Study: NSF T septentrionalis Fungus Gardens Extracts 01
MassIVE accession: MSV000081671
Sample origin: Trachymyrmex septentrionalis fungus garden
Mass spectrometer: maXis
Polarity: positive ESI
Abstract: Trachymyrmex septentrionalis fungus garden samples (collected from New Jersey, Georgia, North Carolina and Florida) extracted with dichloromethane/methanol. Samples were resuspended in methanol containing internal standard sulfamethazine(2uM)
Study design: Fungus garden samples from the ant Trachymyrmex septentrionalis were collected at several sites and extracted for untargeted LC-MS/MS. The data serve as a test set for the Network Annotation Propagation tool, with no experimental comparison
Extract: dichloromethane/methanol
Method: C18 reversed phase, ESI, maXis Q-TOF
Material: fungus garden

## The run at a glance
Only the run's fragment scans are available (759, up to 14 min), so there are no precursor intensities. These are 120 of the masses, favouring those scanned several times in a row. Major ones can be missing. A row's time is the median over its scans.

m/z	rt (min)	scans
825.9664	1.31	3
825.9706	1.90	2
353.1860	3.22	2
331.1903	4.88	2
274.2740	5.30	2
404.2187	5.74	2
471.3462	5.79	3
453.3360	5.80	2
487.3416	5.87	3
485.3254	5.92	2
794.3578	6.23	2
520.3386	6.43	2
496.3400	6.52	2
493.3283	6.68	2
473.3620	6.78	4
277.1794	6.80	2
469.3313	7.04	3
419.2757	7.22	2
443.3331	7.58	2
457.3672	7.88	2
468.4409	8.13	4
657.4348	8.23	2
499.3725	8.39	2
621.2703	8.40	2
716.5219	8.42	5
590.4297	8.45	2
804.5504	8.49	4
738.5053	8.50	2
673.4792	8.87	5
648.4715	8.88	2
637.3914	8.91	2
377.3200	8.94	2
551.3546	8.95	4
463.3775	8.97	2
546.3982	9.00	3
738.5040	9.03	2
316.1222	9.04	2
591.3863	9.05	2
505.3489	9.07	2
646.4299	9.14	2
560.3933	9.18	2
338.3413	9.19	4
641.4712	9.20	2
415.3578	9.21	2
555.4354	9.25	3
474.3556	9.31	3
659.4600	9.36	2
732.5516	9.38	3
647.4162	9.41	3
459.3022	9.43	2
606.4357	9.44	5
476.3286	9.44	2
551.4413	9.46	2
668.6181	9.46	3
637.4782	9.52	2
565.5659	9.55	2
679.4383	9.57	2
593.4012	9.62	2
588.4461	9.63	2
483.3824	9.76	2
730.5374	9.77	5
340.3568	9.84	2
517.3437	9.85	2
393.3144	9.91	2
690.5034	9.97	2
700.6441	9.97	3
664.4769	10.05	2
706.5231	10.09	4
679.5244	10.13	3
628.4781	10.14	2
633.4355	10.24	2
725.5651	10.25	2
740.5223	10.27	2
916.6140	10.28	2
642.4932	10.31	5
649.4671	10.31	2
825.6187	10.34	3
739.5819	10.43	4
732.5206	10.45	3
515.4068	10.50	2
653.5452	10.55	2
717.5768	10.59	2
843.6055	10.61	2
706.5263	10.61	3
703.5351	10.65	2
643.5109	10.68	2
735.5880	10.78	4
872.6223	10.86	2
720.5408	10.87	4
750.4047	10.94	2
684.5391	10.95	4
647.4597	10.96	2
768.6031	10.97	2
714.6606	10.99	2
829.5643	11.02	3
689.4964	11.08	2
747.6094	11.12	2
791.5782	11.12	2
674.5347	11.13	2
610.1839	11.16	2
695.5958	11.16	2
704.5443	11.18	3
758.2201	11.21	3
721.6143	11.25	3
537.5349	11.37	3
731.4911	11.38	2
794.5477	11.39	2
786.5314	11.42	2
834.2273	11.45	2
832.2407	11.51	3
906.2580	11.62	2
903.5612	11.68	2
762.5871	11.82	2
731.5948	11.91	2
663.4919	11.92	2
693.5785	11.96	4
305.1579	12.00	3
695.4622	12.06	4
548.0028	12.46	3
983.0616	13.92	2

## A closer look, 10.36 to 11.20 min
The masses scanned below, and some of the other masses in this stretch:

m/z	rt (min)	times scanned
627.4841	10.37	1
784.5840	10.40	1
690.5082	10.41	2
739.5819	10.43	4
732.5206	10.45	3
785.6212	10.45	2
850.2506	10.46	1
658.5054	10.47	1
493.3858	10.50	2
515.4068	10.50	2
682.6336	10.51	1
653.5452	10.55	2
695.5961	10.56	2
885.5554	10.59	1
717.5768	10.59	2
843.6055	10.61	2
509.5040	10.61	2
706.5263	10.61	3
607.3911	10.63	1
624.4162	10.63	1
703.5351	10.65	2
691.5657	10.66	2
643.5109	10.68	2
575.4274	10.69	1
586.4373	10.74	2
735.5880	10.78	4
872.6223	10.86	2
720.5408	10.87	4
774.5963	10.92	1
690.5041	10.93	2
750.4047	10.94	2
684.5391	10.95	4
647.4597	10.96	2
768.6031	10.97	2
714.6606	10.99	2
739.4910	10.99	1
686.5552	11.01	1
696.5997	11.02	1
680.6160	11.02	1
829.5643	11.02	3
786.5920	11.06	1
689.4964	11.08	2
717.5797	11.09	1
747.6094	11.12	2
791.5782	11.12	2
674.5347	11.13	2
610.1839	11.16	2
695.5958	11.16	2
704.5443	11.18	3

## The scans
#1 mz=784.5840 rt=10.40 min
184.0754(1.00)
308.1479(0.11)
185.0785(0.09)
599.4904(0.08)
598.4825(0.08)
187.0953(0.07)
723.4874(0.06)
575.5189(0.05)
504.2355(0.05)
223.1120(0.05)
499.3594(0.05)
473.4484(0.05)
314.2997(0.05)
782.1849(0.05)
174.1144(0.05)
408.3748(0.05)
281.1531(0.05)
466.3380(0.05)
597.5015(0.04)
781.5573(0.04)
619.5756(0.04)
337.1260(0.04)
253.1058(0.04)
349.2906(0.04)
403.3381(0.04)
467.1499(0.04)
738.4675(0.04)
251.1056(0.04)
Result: Probably PC 36:3, C44H82NO8P, as [M+H]+. Estimated probability 0.82.
Peak formulas, by exact mass: m/z 184.0754 C12H10NO+ | m/z 187.0953 C9H15O4+ | m/z 223.1120 C16H15O+ | m/z 253.1058 C13H17O5+ | m/z 281.1531 C19H21O2+ | m/z 308.1479 C16H22NO5+ | m/z 575.5189 C41H67O+ | m/z 597.5015 C36H70O4P+ | m/z 598.4825 C31H69NO7P+

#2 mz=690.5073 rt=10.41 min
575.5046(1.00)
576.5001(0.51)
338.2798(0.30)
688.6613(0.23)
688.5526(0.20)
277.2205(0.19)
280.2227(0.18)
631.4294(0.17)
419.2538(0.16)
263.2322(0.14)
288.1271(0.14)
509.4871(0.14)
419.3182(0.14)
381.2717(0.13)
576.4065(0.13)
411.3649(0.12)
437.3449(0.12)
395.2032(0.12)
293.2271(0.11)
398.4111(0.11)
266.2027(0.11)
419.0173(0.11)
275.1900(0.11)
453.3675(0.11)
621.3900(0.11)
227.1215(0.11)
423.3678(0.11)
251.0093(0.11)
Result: Tentative composition C37H73NO8P+.

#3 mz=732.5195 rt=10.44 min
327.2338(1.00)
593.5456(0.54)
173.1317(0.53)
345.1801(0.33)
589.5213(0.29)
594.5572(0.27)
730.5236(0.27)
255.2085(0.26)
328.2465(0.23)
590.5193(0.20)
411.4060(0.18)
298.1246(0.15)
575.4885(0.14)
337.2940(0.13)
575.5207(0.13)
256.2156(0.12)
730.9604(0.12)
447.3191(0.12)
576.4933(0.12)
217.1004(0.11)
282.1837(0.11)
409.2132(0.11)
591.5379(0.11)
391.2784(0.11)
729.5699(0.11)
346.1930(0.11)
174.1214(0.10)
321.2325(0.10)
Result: Composition C46H70NO6+; not identified further. A better scan would help confirm this.

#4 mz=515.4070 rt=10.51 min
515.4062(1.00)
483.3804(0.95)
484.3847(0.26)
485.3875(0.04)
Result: Tentative composition C33H55O4+. Possibly formed in the source.

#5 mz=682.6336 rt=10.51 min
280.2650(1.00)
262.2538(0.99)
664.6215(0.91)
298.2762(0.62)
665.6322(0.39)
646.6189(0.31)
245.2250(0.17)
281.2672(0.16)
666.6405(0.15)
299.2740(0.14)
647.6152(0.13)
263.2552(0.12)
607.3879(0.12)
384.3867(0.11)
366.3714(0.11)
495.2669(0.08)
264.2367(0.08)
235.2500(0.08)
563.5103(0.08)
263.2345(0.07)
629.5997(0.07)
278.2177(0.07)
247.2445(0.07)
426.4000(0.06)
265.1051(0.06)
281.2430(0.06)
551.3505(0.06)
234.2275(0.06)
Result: Composition C42H84NO5+; not identified further. A better scan would help confirm this.

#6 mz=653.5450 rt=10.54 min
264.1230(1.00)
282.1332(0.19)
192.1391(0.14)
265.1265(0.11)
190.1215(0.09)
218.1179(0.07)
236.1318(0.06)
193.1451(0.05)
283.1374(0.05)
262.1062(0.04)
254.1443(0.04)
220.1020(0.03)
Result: Tentative composition C38H73N2O6+. Another ion of the same compound would help confirm this. Estimated probability 0.74.
Peak formulas, by exact mass: m/z 190.1215 C12H16NO+ | m/z 192.1391 C12H18NO+ | m/z 218.1179 C13H16NO2+ | m/z 262.1062 C14H16NO4+ | m/z 264.1230 C14H18NO4+ | m/z 282.1332 C14H20NO5+

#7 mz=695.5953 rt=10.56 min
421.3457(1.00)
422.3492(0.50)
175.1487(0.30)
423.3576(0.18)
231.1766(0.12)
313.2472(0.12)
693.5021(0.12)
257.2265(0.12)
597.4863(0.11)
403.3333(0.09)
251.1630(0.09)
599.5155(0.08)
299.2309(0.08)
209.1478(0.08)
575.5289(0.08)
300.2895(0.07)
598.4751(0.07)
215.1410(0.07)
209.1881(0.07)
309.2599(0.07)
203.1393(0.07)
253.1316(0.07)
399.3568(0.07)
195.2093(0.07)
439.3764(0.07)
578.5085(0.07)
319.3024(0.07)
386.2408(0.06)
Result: Composition C46H79O4+; not identified further. Estimated probability 0.95.
Peak formulas, by exact mass: m/z 175.1487 C13H19+ | m/z 251.1630 C15H23O3+ | m/z 257.2265 C19H29+ | m/z 421.3457 C30H45O+ | m/z 439.3764 C27H51O4+ | m/z 597.4863 C39H65O4+ | m/z 599.5155 C43H67O+

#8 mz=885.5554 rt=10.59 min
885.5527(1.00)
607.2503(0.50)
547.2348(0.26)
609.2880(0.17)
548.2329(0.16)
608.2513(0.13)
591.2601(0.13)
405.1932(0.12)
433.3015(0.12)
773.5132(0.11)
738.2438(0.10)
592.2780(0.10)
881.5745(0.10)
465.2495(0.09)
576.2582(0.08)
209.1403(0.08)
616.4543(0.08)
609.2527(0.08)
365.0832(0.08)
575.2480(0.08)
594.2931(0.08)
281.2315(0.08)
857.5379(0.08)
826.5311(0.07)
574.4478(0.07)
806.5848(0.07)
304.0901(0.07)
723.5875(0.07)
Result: Tentative composition C55H73N4O6+. A better scan would help confirm this.

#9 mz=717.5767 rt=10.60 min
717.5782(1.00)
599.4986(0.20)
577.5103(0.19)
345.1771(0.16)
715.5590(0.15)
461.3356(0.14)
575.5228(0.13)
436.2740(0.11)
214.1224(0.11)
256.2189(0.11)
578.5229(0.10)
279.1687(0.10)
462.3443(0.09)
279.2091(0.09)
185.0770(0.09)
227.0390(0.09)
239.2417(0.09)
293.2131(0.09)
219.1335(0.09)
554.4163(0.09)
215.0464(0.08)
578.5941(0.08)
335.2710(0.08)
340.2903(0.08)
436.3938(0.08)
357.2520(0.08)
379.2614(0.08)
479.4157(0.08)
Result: Tentative composition C46H78NaO4+. Another ion of the same compound would help confirm this.

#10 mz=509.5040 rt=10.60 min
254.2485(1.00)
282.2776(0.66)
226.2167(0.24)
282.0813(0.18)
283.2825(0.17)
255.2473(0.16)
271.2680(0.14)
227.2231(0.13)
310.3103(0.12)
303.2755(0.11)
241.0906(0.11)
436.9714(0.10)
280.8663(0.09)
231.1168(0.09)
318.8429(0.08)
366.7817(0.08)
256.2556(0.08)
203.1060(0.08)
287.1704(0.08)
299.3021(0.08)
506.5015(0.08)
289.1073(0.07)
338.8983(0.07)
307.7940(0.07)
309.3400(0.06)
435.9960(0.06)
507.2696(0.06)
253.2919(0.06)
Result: Likely formula C32H64N2O2 ([M+H]+, ion C32H65N2O2+). A better scan would help confirm this. Estimated probability 0.88.
Peak formulas, by exact mass: m/z 226.2167 C14H28NO+ | m/z 254.2485 C16H32NO+ | m/z 282.2776 C18H36NO+ | m/z 310.3103 C20H40NO+
Possible structures for C32H64N2O2 [M+H]+ (probability): N-[2-(tetradecanoylamino)ethyl]hexadecanamide, CCCCCCCCCCCCCCCC(=O)NCCNC(=O)CCCCCCCCCCCCC (0.45) | none of these (0.55)

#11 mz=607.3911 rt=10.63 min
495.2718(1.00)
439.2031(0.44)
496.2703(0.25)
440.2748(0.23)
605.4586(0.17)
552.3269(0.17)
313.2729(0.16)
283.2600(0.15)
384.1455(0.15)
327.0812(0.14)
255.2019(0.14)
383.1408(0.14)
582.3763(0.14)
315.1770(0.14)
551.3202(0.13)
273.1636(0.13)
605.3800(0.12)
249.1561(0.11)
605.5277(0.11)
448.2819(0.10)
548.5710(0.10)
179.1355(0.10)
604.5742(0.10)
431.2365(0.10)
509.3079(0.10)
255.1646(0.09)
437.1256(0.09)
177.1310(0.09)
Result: Tentative composition C38H56O4P+. A better scan would help confirm this.

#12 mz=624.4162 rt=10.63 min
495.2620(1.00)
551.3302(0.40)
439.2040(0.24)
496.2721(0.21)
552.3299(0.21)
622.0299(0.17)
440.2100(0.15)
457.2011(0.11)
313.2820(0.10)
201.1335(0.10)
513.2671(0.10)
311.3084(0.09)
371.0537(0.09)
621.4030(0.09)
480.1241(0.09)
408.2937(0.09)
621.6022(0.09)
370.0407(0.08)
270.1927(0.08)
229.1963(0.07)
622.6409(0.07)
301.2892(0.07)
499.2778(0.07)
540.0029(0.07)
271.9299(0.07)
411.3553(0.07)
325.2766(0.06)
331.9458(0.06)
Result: Tentative composition C38H59NO4P+. Another ion of the same compound would help confirm this.

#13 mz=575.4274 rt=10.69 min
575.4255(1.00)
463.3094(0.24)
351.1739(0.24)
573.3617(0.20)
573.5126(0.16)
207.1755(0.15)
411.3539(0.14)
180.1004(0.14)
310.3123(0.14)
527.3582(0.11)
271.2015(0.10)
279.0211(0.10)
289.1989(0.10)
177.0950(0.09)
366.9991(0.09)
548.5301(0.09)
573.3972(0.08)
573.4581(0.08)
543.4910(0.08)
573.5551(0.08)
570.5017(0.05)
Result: Tentative composition C33H60NaO6+. A better scan would help confirm this.

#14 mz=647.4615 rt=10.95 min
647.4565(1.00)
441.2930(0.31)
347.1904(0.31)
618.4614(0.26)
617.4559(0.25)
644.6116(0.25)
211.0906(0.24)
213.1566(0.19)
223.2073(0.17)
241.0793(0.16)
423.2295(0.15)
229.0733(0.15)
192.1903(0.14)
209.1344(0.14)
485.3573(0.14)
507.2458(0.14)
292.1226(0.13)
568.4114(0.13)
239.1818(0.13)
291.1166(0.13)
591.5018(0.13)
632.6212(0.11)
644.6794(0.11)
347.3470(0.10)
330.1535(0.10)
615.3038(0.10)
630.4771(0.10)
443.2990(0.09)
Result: Tentative composition C42H64O3P+. A better scan would help confirm this.

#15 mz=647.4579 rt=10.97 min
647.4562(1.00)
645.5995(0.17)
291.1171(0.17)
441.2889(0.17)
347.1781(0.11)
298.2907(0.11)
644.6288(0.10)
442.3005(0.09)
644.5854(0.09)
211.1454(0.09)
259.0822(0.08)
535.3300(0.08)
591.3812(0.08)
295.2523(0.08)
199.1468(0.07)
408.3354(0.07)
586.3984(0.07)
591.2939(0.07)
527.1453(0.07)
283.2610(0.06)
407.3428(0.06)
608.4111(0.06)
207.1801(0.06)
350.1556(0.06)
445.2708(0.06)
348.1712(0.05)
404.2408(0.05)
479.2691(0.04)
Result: Tentative composition C42H64O3P+.

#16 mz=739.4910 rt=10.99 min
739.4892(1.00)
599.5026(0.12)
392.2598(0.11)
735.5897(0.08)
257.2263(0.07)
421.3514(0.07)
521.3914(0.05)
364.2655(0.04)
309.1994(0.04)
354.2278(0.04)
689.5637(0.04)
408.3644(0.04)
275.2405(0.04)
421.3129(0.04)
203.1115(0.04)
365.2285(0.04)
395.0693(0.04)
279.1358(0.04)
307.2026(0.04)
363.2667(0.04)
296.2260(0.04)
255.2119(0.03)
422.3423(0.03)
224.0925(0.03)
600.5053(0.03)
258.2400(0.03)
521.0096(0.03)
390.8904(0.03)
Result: Tentative composition C41H72O9P+. Another ion of the same compound would help confirm this.

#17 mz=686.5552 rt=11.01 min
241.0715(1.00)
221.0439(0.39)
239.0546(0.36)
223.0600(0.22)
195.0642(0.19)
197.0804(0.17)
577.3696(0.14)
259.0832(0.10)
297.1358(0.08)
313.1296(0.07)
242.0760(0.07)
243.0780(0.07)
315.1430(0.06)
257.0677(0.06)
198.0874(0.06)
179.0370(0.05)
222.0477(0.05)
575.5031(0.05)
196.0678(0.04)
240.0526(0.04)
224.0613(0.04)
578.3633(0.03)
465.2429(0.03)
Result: Tentative composition C39H76NO8+. A better scan would help confirm this. Estimated probability 0.81.
Peak formulas, by exact mass: m/z 195.0642 C10H11O4+ | m/z 197.0804 C10H13O4+ | m/z 221.0439 C11H9O5+ | m/z 223.0600 C11H11O5+ | m/z 239.0546 C11H11O6+ | m/z 241.0715 C11H13O6+ | m/z 315.1430 C15H23O7+ | m/z 575.5031 C37H67O4+

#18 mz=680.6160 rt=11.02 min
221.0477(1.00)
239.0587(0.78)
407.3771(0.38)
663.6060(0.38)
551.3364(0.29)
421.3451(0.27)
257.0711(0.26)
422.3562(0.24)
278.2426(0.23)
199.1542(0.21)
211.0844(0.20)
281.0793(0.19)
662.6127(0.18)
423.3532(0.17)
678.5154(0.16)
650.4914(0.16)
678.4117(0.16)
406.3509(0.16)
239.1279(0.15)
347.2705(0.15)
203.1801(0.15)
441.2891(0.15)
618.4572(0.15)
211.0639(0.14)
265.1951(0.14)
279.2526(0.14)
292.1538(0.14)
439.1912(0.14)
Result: Composition C42H82NO5+; not identified further. A better scan would help confirm this.

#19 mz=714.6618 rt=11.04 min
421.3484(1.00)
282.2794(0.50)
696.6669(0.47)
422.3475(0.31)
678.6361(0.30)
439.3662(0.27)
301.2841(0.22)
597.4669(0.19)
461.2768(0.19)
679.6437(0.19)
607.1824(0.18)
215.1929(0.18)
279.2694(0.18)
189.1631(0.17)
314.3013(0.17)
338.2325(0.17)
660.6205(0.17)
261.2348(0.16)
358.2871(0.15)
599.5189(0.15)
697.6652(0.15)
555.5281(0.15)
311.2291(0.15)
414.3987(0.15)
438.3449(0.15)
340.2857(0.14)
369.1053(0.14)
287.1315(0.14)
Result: Tentative composition C43H88NO6+. A better scan would help confirm this.

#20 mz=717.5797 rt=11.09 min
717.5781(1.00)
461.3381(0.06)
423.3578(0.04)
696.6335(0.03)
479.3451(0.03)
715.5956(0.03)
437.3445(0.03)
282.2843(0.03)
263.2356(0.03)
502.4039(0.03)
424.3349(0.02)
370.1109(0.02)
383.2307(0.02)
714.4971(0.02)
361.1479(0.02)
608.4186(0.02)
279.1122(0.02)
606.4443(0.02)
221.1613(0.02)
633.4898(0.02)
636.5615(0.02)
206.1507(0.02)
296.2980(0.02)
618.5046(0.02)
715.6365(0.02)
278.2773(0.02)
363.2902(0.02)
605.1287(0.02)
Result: Tentative composition C46H78NaO4+. Another ion of the same compound would help confirm this.

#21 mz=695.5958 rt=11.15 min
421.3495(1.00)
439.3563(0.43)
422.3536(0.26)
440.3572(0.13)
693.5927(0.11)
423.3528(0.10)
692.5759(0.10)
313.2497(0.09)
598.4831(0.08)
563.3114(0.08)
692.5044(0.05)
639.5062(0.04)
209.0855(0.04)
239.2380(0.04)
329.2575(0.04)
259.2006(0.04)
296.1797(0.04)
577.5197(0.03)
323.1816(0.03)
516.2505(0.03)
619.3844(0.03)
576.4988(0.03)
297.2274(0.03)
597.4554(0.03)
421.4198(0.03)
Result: Composition C46H79O4+; not identified further.

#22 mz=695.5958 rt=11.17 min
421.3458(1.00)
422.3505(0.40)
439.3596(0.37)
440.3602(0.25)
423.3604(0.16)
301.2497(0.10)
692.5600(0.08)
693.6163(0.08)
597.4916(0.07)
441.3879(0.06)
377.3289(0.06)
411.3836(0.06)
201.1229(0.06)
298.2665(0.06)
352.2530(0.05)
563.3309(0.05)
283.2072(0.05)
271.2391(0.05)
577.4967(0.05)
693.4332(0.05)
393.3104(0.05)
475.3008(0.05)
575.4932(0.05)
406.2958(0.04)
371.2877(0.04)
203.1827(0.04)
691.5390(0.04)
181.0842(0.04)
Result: Tentative composition C46H79O4+. Estimated probability 0.87.
Peak formulas, by exact mass: m/z 411.3836 C26H51O3+ | m/z 421.3458 C30H45O+ | m/z 423.3604 C30H47O+ | m/z 577.4967 C40H65O2+

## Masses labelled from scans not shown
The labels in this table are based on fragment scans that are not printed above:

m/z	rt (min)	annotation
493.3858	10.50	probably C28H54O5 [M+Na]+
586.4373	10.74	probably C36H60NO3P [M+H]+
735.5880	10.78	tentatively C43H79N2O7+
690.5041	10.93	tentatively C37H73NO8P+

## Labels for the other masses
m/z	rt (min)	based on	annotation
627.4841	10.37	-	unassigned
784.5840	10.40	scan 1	likely PC 36:3, C44H82NO8P [M+H]+
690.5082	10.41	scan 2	tentatively C37H73NO8P+
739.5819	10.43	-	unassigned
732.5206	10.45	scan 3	probably C46H70NO6+
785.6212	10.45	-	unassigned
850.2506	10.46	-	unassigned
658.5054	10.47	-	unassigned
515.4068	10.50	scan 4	tentatively C33H55O4+
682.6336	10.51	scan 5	probably C42H84NO5+
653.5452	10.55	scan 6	tentatively C38H73N2O6+
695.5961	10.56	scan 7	C46H79O4+
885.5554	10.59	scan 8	tentatively C55H73N4O6+
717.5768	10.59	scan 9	tentatively C46H78NaO4+
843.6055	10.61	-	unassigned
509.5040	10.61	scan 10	probably C32H64N2O2 [M+H]+
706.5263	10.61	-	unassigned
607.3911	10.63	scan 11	tentatively C38H56O4P+
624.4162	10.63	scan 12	tentatively C38H59NO4P+
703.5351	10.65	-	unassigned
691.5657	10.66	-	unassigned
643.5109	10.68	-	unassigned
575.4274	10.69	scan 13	tentatively C33H60NaO6+
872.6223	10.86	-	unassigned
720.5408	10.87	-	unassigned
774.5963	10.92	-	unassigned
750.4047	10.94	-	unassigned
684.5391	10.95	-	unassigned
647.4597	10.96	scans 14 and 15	tentatively C42H64O3P+
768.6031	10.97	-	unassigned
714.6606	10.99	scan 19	tentatively C43H88NO6+
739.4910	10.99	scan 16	tentatively C41H72O9P+
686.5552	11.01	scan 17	tentatively C39H76NO8+
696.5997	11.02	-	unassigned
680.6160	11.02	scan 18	probably C42H82NO5+
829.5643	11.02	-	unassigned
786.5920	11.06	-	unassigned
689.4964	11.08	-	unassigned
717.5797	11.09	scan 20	tentatively C46H78NaO4+
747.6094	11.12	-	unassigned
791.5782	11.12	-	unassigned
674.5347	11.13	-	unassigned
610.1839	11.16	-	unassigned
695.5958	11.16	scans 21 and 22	probably C46H79O4+
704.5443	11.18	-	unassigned